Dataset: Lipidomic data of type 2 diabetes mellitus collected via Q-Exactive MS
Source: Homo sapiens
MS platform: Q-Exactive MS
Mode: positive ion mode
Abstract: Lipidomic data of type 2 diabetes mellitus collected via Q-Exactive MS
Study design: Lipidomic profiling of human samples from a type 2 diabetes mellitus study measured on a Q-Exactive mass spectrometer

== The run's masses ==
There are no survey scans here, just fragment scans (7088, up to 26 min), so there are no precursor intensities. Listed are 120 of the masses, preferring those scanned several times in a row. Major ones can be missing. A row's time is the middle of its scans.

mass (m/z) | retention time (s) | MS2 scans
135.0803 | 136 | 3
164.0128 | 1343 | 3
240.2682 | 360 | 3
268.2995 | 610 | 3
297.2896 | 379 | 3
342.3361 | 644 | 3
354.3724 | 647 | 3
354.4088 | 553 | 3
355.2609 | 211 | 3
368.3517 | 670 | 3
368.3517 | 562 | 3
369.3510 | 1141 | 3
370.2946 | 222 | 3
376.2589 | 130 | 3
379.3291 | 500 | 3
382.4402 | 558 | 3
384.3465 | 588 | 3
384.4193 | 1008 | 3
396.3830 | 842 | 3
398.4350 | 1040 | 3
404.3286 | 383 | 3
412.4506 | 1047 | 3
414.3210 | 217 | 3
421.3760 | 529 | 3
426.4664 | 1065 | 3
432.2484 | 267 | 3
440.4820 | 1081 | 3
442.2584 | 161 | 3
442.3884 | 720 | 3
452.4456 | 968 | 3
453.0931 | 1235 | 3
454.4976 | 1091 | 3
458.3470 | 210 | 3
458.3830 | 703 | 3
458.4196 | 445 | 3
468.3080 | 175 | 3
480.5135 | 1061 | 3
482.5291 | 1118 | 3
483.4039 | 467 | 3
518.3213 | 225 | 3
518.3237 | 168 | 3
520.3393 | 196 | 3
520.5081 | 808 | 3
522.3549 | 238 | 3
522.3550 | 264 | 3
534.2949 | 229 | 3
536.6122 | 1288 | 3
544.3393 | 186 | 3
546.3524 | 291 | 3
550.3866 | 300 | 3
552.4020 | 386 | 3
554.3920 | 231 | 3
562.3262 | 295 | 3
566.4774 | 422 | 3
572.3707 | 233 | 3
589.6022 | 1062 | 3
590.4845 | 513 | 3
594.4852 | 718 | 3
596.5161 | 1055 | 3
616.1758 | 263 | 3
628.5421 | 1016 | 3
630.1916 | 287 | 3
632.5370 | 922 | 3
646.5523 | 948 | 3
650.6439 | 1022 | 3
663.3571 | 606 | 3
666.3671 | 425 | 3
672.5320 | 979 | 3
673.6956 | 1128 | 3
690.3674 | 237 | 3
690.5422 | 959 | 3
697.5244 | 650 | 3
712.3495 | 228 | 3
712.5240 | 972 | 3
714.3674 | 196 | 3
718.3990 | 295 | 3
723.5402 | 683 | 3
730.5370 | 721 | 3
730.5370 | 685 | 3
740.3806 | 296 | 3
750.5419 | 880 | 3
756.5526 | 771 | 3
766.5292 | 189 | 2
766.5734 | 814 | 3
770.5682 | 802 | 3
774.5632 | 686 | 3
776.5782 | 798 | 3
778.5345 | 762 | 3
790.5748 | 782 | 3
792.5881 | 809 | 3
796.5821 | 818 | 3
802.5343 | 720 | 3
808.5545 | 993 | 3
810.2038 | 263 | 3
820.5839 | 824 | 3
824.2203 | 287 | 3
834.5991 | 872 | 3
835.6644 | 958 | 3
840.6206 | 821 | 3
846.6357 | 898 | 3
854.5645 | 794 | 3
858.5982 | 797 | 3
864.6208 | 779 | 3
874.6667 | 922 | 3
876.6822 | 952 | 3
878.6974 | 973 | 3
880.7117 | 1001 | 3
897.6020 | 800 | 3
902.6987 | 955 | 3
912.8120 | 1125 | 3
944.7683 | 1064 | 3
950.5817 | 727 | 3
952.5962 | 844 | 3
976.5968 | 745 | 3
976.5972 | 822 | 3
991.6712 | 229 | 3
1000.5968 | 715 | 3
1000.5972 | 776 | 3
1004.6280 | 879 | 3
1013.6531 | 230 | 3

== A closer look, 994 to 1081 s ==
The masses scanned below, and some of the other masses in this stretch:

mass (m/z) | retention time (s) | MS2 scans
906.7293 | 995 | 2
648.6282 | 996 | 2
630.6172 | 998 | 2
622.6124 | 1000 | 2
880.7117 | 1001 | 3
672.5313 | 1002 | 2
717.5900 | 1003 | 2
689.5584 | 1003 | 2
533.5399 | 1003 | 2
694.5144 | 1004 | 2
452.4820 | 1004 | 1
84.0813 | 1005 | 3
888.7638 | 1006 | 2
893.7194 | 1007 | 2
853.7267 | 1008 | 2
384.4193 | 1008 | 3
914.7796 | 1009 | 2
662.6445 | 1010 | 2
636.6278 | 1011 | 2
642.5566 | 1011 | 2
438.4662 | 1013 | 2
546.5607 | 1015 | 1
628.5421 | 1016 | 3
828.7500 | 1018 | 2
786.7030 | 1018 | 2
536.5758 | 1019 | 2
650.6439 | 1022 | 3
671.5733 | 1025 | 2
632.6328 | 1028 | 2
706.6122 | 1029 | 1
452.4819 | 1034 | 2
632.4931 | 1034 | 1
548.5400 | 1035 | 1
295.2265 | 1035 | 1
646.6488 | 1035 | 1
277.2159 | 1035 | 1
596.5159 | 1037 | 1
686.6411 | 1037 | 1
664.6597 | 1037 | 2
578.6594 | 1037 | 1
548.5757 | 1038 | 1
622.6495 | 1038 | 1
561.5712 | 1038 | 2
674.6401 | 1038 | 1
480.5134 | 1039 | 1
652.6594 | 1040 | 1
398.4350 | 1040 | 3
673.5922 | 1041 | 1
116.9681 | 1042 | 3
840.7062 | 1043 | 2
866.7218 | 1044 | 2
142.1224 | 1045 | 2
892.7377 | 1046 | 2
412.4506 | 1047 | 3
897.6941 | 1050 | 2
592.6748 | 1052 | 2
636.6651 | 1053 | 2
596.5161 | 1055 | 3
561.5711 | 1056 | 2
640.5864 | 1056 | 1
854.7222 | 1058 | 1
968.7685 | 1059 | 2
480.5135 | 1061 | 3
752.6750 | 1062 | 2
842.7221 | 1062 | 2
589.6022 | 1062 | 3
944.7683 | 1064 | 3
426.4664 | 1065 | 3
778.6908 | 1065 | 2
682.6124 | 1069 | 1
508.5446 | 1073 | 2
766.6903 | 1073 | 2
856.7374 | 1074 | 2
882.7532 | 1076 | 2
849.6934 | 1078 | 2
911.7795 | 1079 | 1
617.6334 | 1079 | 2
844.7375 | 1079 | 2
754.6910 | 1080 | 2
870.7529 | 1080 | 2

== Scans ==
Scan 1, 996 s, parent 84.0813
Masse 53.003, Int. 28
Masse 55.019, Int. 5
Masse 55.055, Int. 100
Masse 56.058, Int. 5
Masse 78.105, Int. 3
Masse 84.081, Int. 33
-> Best ion formula, uncertain: C5H10N+.

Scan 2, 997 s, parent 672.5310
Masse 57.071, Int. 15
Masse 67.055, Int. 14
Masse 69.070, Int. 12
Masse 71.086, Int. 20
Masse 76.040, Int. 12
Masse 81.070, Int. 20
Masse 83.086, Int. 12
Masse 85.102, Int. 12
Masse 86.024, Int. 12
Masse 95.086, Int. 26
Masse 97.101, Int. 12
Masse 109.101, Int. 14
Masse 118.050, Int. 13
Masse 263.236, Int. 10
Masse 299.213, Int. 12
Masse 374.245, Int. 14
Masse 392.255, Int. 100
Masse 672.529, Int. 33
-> Small ions: 109.101 C8H13+, 95.086 C7H11+, 81.070 C6H9+, 71.086 C5H11+, 67.055 C5H7+.

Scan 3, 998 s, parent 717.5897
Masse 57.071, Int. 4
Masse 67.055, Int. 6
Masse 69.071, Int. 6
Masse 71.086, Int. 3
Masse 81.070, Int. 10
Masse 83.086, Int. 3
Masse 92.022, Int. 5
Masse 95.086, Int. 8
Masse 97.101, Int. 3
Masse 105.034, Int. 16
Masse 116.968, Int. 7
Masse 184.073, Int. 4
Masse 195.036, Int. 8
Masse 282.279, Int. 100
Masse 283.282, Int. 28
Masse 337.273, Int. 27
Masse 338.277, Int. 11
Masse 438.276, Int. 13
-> Small ions: 95.086 C7H11+, 81.070 C6H9+, 69.071 C5H9+.

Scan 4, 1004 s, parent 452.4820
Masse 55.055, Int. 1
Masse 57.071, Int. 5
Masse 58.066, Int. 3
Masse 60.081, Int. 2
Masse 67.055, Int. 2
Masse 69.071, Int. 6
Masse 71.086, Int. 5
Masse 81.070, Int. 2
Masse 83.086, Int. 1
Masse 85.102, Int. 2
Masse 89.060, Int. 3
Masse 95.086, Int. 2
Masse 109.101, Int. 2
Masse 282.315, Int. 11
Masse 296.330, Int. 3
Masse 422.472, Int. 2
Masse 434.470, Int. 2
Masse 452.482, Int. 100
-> Ion formula C30H62NO+; adduct and structure open.

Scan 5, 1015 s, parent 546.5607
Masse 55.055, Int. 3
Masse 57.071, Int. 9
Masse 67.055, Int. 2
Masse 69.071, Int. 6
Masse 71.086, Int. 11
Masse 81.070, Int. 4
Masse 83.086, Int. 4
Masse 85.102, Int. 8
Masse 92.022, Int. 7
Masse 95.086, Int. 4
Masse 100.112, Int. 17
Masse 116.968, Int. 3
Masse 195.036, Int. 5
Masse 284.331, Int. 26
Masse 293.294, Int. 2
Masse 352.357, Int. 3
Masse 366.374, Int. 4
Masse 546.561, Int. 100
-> Ion C37H72NO+, likely [M+H]+ of C37H71NO; structure open.

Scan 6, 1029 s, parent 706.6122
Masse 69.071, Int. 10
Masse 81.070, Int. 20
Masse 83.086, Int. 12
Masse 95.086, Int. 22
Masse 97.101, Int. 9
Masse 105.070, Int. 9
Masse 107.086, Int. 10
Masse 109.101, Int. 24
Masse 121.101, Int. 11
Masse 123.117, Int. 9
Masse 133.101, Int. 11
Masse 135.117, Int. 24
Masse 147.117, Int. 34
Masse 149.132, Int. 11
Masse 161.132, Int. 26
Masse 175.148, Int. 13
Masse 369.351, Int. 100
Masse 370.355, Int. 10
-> [M+NH4]+ of CE 20:4;O, C47H76O3.

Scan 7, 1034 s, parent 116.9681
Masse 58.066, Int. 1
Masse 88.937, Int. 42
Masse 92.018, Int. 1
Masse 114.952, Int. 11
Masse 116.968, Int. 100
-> Reads as inorganic or metal-containing ion.

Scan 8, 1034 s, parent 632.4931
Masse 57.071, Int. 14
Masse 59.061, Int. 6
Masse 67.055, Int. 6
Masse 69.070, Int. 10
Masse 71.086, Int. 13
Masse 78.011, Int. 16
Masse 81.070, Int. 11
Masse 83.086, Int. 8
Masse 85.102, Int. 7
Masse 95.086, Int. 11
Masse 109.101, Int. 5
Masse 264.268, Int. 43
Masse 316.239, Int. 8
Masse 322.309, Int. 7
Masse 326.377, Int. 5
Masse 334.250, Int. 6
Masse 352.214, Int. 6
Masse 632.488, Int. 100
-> Small ions: 95.086 C7H11+, 83.086 C6H11+, 81.070 C6H9+, 71.086 C5H11+, 69.070 C5H9+.

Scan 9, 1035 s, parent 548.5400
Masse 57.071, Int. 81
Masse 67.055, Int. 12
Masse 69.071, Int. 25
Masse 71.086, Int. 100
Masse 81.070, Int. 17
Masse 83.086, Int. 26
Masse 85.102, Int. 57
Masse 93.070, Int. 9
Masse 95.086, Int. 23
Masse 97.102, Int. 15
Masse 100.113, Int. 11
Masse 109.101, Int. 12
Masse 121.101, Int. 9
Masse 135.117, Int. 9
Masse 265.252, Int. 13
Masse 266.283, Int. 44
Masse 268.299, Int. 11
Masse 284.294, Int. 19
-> Best ion formula, uncertain: C36H70NO2+.
Possible structures for C36H69NO2 [M+H]+ (probability):
  [[(Z)-octadec-9-enyl]amino] (Z)-octadec-9-enoate, CCCCCCCCC=CCCCCCCCCNOC(=O)CCCCCCCC=CCCCCCCCC 10%
  [(Z)-18-aminooctadec-9-enyl] (Z)-octadec-9-enoate, CCCCCCCCC=CCCCCCCCC(=O)OCCCCCCCCC=CCCCCCCCCN 5%
  something else 85%

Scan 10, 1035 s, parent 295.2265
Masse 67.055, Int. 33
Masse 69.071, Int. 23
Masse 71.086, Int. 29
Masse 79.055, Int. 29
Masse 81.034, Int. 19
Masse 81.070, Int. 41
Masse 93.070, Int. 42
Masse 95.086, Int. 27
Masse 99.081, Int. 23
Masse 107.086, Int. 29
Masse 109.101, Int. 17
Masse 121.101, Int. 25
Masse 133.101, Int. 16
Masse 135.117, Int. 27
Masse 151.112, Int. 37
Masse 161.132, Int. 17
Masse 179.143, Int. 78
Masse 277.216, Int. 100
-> Ion C18H31O3+, likely [M+H]+ of C18H30O3; structure open.

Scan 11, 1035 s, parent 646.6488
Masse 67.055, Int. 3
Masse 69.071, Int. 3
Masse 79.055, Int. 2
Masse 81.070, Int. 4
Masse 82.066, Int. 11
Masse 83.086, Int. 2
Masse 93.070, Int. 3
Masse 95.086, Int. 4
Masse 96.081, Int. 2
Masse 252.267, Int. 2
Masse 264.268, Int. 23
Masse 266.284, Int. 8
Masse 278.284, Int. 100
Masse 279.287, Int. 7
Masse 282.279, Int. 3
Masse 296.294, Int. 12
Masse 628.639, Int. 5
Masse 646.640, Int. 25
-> Ion formula C43H84NO2+; adduct and structure open.

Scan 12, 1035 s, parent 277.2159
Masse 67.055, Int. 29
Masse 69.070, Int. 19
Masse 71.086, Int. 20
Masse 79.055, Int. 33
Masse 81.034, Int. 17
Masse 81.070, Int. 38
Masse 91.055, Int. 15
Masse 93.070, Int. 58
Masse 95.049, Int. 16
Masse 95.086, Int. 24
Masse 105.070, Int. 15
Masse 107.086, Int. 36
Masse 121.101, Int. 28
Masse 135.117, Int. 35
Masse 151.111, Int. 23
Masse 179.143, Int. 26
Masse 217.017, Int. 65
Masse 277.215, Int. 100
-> Appears at about the same time as scan 10, and the two masses fit one molecule, C18H30O3, as [M+H]+ there and [M+H-H2O]+ here. That would make the ion C18H29O2+.

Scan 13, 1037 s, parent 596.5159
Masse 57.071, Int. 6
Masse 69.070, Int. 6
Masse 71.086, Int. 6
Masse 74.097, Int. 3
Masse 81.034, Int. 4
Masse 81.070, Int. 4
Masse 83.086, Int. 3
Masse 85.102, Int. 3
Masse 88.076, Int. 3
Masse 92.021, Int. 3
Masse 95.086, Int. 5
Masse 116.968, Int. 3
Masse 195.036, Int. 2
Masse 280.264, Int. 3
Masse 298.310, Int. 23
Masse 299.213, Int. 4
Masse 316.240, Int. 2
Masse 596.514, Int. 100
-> Small ions: 95.086 C7H11+, 81.070 C6H9+, 81.034 C5H5O+, 71.086 C5H11+, 69.070 C5H9+.

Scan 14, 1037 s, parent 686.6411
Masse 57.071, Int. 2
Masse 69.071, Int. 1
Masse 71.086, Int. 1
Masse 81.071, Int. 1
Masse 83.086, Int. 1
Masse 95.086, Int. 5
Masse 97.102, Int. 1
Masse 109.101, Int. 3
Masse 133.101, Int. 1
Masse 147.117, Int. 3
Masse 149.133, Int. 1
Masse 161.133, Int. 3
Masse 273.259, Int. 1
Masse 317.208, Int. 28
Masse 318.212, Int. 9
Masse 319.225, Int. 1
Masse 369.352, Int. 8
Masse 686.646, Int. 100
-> [M+Na]+ of Cer 43:1;O2, C43H85NO3. This ion alone may not settle the call.

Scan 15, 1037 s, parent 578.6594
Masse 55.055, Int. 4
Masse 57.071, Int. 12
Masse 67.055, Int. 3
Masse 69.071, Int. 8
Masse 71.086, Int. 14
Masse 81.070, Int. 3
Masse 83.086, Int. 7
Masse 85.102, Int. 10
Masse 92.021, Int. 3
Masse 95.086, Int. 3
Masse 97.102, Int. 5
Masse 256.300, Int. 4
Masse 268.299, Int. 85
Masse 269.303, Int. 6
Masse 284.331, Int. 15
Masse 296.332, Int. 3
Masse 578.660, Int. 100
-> Best ion formula, uncertain: C40H84N+.

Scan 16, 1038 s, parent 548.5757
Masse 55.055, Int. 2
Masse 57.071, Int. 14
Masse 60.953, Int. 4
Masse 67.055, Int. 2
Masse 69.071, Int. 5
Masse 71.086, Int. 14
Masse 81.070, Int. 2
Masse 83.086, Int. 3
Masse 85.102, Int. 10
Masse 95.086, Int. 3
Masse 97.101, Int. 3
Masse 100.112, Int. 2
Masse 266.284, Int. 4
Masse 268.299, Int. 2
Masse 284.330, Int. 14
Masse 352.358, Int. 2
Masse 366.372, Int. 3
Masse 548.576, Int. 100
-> Ion C37H74NO+, likely [M+H]+ of C37H73NO; structure open. Likely class: Fatty Acyls.
Possible structures for C37H73NO [M+H]+ (probability):
  CCCCCCCCC=CCCCCCCCC(=O)N(C)CCCCCCCCCCCCCCCCCC (in silico) 7%
  CCCCCCCCC=CCCCCCCCC(=O)NCCCCCCCCCCCCCCCCCCC (in silico) 5%
  something else 88%

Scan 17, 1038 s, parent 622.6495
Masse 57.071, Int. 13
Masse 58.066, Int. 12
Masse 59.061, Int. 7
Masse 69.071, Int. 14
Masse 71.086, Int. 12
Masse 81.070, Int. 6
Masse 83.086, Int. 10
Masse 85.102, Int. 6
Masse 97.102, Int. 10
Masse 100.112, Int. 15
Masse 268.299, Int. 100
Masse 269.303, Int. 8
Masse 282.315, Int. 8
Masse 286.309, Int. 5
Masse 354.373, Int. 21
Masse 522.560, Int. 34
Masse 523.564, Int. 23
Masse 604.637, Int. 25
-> Ion C41H84NO2+, likely [M+H]+ of C41H83NO2; structure open.

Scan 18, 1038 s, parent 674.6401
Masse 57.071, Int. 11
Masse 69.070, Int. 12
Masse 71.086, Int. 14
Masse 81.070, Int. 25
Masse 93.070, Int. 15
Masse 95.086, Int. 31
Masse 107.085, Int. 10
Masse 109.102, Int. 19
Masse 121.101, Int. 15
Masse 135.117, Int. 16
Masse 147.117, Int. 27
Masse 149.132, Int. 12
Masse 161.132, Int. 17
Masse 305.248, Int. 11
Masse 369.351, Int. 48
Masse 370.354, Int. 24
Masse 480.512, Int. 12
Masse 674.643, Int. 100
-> A weak lead: Cer 42:0;O2, C42H85NO3, [M+Na]+. This ion alone may not settle the call.

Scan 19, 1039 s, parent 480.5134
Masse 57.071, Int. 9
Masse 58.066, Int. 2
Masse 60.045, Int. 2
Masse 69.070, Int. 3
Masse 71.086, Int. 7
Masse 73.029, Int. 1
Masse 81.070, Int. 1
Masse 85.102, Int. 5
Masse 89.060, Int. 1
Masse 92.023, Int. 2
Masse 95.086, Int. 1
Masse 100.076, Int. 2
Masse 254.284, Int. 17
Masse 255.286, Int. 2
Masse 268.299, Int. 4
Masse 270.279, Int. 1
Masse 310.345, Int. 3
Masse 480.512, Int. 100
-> Ion formula C32H66NO+; adduct and structure open.

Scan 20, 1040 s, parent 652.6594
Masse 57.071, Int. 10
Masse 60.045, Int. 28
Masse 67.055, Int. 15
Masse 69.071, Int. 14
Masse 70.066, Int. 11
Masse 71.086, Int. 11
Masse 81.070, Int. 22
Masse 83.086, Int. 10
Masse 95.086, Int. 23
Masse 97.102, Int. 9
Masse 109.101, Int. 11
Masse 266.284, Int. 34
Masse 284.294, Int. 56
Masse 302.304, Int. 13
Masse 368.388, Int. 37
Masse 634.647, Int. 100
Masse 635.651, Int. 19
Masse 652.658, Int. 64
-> Elutes with scan 18, and the two masses fit one molecule, C42H85NO3, as [M+Na]+ there and [M+H]+ here. Likely the lipid Cer 42:0;O2 (C42H85NO3, [M+H]+).

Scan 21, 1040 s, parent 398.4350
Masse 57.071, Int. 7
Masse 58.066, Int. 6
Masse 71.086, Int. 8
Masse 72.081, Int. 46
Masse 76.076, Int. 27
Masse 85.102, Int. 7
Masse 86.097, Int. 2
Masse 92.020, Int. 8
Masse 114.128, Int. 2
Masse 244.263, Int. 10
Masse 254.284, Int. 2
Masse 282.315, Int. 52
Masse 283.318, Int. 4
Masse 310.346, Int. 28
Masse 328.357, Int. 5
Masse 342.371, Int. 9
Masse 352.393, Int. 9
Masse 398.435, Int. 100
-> Ion formula C26H56NO+; adduct and structure open.

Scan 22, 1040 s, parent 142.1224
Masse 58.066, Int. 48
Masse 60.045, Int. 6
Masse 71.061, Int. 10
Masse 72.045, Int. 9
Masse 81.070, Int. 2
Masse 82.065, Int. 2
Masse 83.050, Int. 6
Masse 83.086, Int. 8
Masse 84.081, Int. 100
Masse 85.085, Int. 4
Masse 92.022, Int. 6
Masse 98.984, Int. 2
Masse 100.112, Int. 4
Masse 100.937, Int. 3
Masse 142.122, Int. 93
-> Ion C8H16NO+, likely [M+H]+ of C8H15NO; structure open.

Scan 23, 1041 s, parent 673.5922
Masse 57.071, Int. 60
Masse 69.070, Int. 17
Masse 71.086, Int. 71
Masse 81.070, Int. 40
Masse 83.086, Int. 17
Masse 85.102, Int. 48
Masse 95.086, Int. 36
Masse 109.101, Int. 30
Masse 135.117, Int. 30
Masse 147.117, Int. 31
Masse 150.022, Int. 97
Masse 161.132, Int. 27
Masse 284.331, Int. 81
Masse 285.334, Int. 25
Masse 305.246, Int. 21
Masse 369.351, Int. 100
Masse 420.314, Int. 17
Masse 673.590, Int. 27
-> Ion formula C47H77O2+; adduct and structure open. Likely class: Steroids and steroid derivatives. A better scan would help confirm this.

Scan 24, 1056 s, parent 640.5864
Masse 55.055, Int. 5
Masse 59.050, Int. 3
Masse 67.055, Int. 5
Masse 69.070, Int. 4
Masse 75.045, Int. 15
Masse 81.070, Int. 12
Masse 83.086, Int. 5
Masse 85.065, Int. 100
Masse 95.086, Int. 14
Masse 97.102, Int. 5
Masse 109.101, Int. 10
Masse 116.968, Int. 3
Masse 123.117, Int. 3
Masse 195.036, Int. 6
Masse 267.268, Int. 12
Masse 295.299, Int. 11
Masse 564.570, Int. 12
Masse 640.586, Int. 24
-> Best ion formula, uncertain: C39H78NO5+.

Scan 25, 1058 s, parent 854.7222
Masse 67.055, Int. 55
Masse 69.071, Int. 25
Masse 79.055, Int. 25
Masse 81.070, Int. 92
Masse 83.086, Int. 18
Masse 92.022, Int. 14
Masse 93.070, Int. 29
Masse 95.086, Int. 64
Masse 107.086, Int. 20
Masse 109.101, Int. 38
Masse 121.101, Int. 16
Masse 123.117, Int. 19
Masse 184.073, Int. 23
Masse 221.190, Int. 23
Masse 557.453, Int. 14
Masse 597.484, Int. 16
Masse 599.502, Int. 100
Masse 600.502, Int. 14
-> Ion C54H96NO6+, likely [M+NH4]+ of C54H92O6; structure open. Likely class: Glycerolipids.

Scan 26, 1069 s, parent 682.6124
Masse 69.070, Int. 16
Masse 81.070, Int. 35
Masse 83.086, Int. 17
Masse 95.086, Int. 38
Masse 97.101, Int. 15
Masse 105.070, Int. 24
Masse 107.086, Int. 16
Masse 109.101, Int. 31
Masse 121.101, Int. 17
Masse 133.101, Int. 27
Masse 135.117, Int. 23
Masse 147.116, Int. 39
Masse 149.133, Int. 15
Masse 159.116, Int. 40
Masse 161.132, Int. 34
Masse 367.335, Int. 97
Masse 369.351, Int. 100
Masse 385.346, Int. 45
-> Ion C45H80NO3+, likely [M+NH4]+ of C45H76O3; structure open. Likely class: Steroids and steroid derivatives.

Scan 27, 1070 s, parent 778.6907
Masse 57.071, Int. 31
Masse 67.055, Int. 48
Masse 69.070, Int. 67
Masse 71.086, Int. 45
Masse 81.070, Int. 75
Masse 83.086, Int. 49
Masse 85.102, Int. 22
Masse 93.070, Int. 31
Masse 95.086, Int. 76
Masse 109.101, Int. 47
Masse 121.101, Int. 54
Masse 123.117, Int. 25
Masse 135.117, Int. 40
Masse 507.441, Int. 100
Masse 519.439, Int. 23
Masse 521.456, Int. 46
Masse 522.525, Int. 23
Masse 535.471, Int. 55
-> Ion formula C48H92NO6+; adduct and structure open. Likely class: Glycerolipids.

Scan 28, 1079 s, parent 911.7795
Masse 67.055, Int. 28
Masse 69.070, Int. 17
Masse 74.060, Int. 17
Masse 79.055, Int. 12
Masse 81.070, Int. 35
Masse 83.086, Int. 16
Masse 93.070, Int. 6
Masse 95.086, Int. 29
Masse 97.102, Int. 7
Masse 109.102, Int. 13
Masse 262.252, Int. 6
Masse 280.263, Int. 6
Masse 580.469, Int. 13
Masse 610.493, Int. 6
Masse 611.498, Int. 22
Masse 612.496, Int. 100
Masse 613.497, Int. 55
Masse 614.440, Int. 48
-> Ion formula C57H103N2O6+; adduct and structure open. This ion alone may not settle the call.

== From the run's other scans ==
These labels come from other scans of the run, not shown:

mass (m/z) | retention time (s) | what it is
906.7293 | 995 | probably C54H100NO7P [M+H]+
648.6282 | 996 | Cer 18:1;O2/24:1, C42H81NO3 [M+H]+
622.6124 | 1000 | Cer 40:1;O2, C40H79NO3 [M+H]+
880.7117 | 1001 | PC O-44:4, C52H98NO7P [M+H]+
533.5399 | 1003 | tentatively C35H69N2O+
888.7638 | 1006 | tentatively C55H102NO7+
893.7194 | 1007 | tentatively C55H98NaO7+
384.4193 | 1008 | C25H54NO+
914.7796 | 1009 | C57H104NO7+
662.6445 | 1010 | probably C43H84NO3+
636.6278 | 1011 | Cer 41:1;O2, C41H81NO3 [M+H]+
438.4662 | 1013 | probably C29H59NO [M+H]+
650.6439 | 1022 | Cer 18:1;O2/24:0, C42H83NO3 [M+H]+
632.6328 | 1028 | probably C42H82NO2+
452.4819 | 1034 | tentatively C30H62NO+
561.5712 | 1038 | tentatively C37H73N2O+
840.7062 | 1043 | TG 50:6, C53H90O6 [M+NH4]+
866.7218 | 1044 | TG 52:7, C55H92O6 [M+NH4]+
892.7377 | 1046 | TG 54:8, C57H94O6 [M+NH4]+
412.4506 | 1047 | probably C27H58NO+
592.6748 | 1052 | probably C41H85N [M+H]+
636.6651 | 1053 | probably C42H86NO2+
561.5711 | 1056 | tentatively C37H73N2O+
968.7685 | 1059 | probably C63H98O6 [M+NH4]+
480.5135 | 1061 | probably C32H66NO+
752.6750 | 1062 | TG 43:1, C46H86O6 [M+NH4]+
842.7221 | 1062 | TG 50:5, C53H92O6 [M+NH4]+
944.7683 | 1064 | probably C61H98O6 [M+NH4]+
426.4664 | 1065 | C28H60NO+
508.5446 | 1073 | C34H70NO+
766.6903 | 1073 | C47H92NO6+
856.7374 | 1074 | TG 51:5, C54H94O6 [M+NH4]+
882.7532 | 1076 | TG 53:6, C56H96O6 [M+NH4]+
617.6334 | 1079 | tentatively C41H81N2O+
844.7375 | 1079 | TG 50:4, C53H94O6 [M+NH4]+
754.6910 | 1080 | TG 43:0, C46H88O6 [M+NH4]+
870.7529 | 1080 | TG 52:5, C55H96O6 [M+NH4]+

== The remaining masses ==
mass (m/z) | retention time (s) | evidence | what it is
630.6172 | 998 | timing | probably [M+H-H2O]+ of the molecule that gives 648.6282 (Cer 18:1;O2/24:1)
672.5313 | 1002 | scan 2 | not assigned
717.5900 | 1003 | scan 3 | not assigned
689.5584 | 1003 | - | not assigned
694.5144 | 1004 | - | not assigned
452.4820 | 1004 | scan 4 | C30H62NO+
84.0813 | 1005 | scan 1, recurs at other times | tentatively C5H10N+ (perhaps background, or a peak's tail)
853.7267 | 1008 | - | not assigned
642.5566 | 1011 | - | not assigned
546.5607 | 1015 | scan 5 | probably C37H71NO [M+H]+
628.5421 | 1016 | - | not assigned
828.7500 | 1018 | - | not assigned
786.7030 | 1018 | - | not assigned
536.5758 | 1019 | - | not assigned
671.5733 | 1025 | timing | probably [M+H-H2O]+ of the molecule that gives 706.6122 (CE 20:4;O)
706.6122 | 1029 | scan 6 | CE 20:4;O, C47H76O3 [M+NH4]+
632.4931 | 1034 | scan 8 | not assigned
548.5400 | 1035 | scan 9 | tentatively C36H70NO2+
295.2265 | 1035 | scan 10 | probably C18H30O3 [M+H]+
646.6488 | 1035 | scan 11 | probably C43H84NO2+
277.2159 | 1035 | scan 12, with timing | probably [M+H-H2O]+ of the molecule that gives 295.2265 (C18H30O3)
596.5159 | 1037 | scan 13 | not assigned
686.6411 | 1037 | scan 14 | likely Cer 43:1;O2, C43H85NO3 [M+Na]+
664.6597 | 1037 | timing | probably [M+H]+ of the molecule that gives 686.6411 (likely Cer 43:1;O2)
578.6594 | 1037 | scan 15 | tentatively C40H84N+
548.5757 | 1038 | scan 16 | probably C37H73NO [M+H]+
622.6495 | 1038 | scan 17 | probably C41H83NO2 [M+H]+
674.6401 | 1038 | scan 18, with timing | probably [M+Na]+ of the molecule that gives 652.6594 (likely Cer 42:0;O2)
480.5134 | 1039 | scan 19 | C32H66NO+
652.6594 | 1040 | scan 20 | likely Cer 42:0;O2, C42H85NO3 [M+H]+
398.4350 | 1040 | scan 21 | C26H56NO+
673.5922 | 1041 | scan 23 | probably C47H77O2+
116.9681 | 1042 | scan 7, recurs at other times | probably an inorganic or metal-containing ion (perhaps background, or a peak's tail)
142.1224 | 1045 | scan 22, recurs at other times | probably C8H15NO [M+H]+ (perhaps background, or a peak's tail)
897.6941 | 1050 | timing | probably [M+Na]+ of the molecule that gives 892.7377 (TG 54:8)
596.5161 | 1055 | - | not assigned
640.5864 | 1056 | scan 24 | tentatively C39H78NO5+
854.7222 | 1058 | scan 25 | probably C54H92O6 [M+NH4]+
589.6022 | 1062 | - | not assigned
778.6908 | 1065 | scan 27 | C48H92NO6+
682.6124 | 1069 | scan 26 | probably C45H76O3 [M+NH4]+
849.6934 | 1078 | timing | probably [M+Na]+ of the molecule that gives 844.7375 (TG 50:4)
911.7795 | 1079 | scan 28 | probably C57H103N2O6+

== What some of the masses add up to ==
- At 996 s, 2 masses probably come from one molecule, Cer 18:1;O2/24:1 (C42H81NO3): 648.6282 [M+H]+ and 630.6172 [M+H-H2O]+.
- At 1029 s, 2 masses probably come from one molecule, CE 20:4;O (C47H76O3): 706.6122 [M+NH4]+ and 671.5733 [M+H-H2O]+.
- At 1035 s, 2 masses probably come from one molecule, C18H30O3: 295.2265 [M+H]+ and 277.2159 [M+H-H2O]+.
- At 1037 s, 2 masses probably come from one molecule, likely Cer 43:1;O2 (C43H85NO3): 686.6411 [M+Na]+ and 664.6597 [M+H]+.
- At 1040 s, 2 masses probably come from one molecule, likely Cer 42:0;O2 (C42H85NO3): 652.6594 [M+H]+ and 674.6401 [M+Na]+.
- At 1046 s, 2 masses probably come from one molecule, TG 54:8 (C57H94O6): 892.7377 [M+NH4]+ and 897.6941 [M+Na]+.
- At 1079 s, 2 masses probably come from one molecule, TG 50:4 (C53H94O6): 844.7375 [M+NH4]+ and 849.6934 [M+Na]+.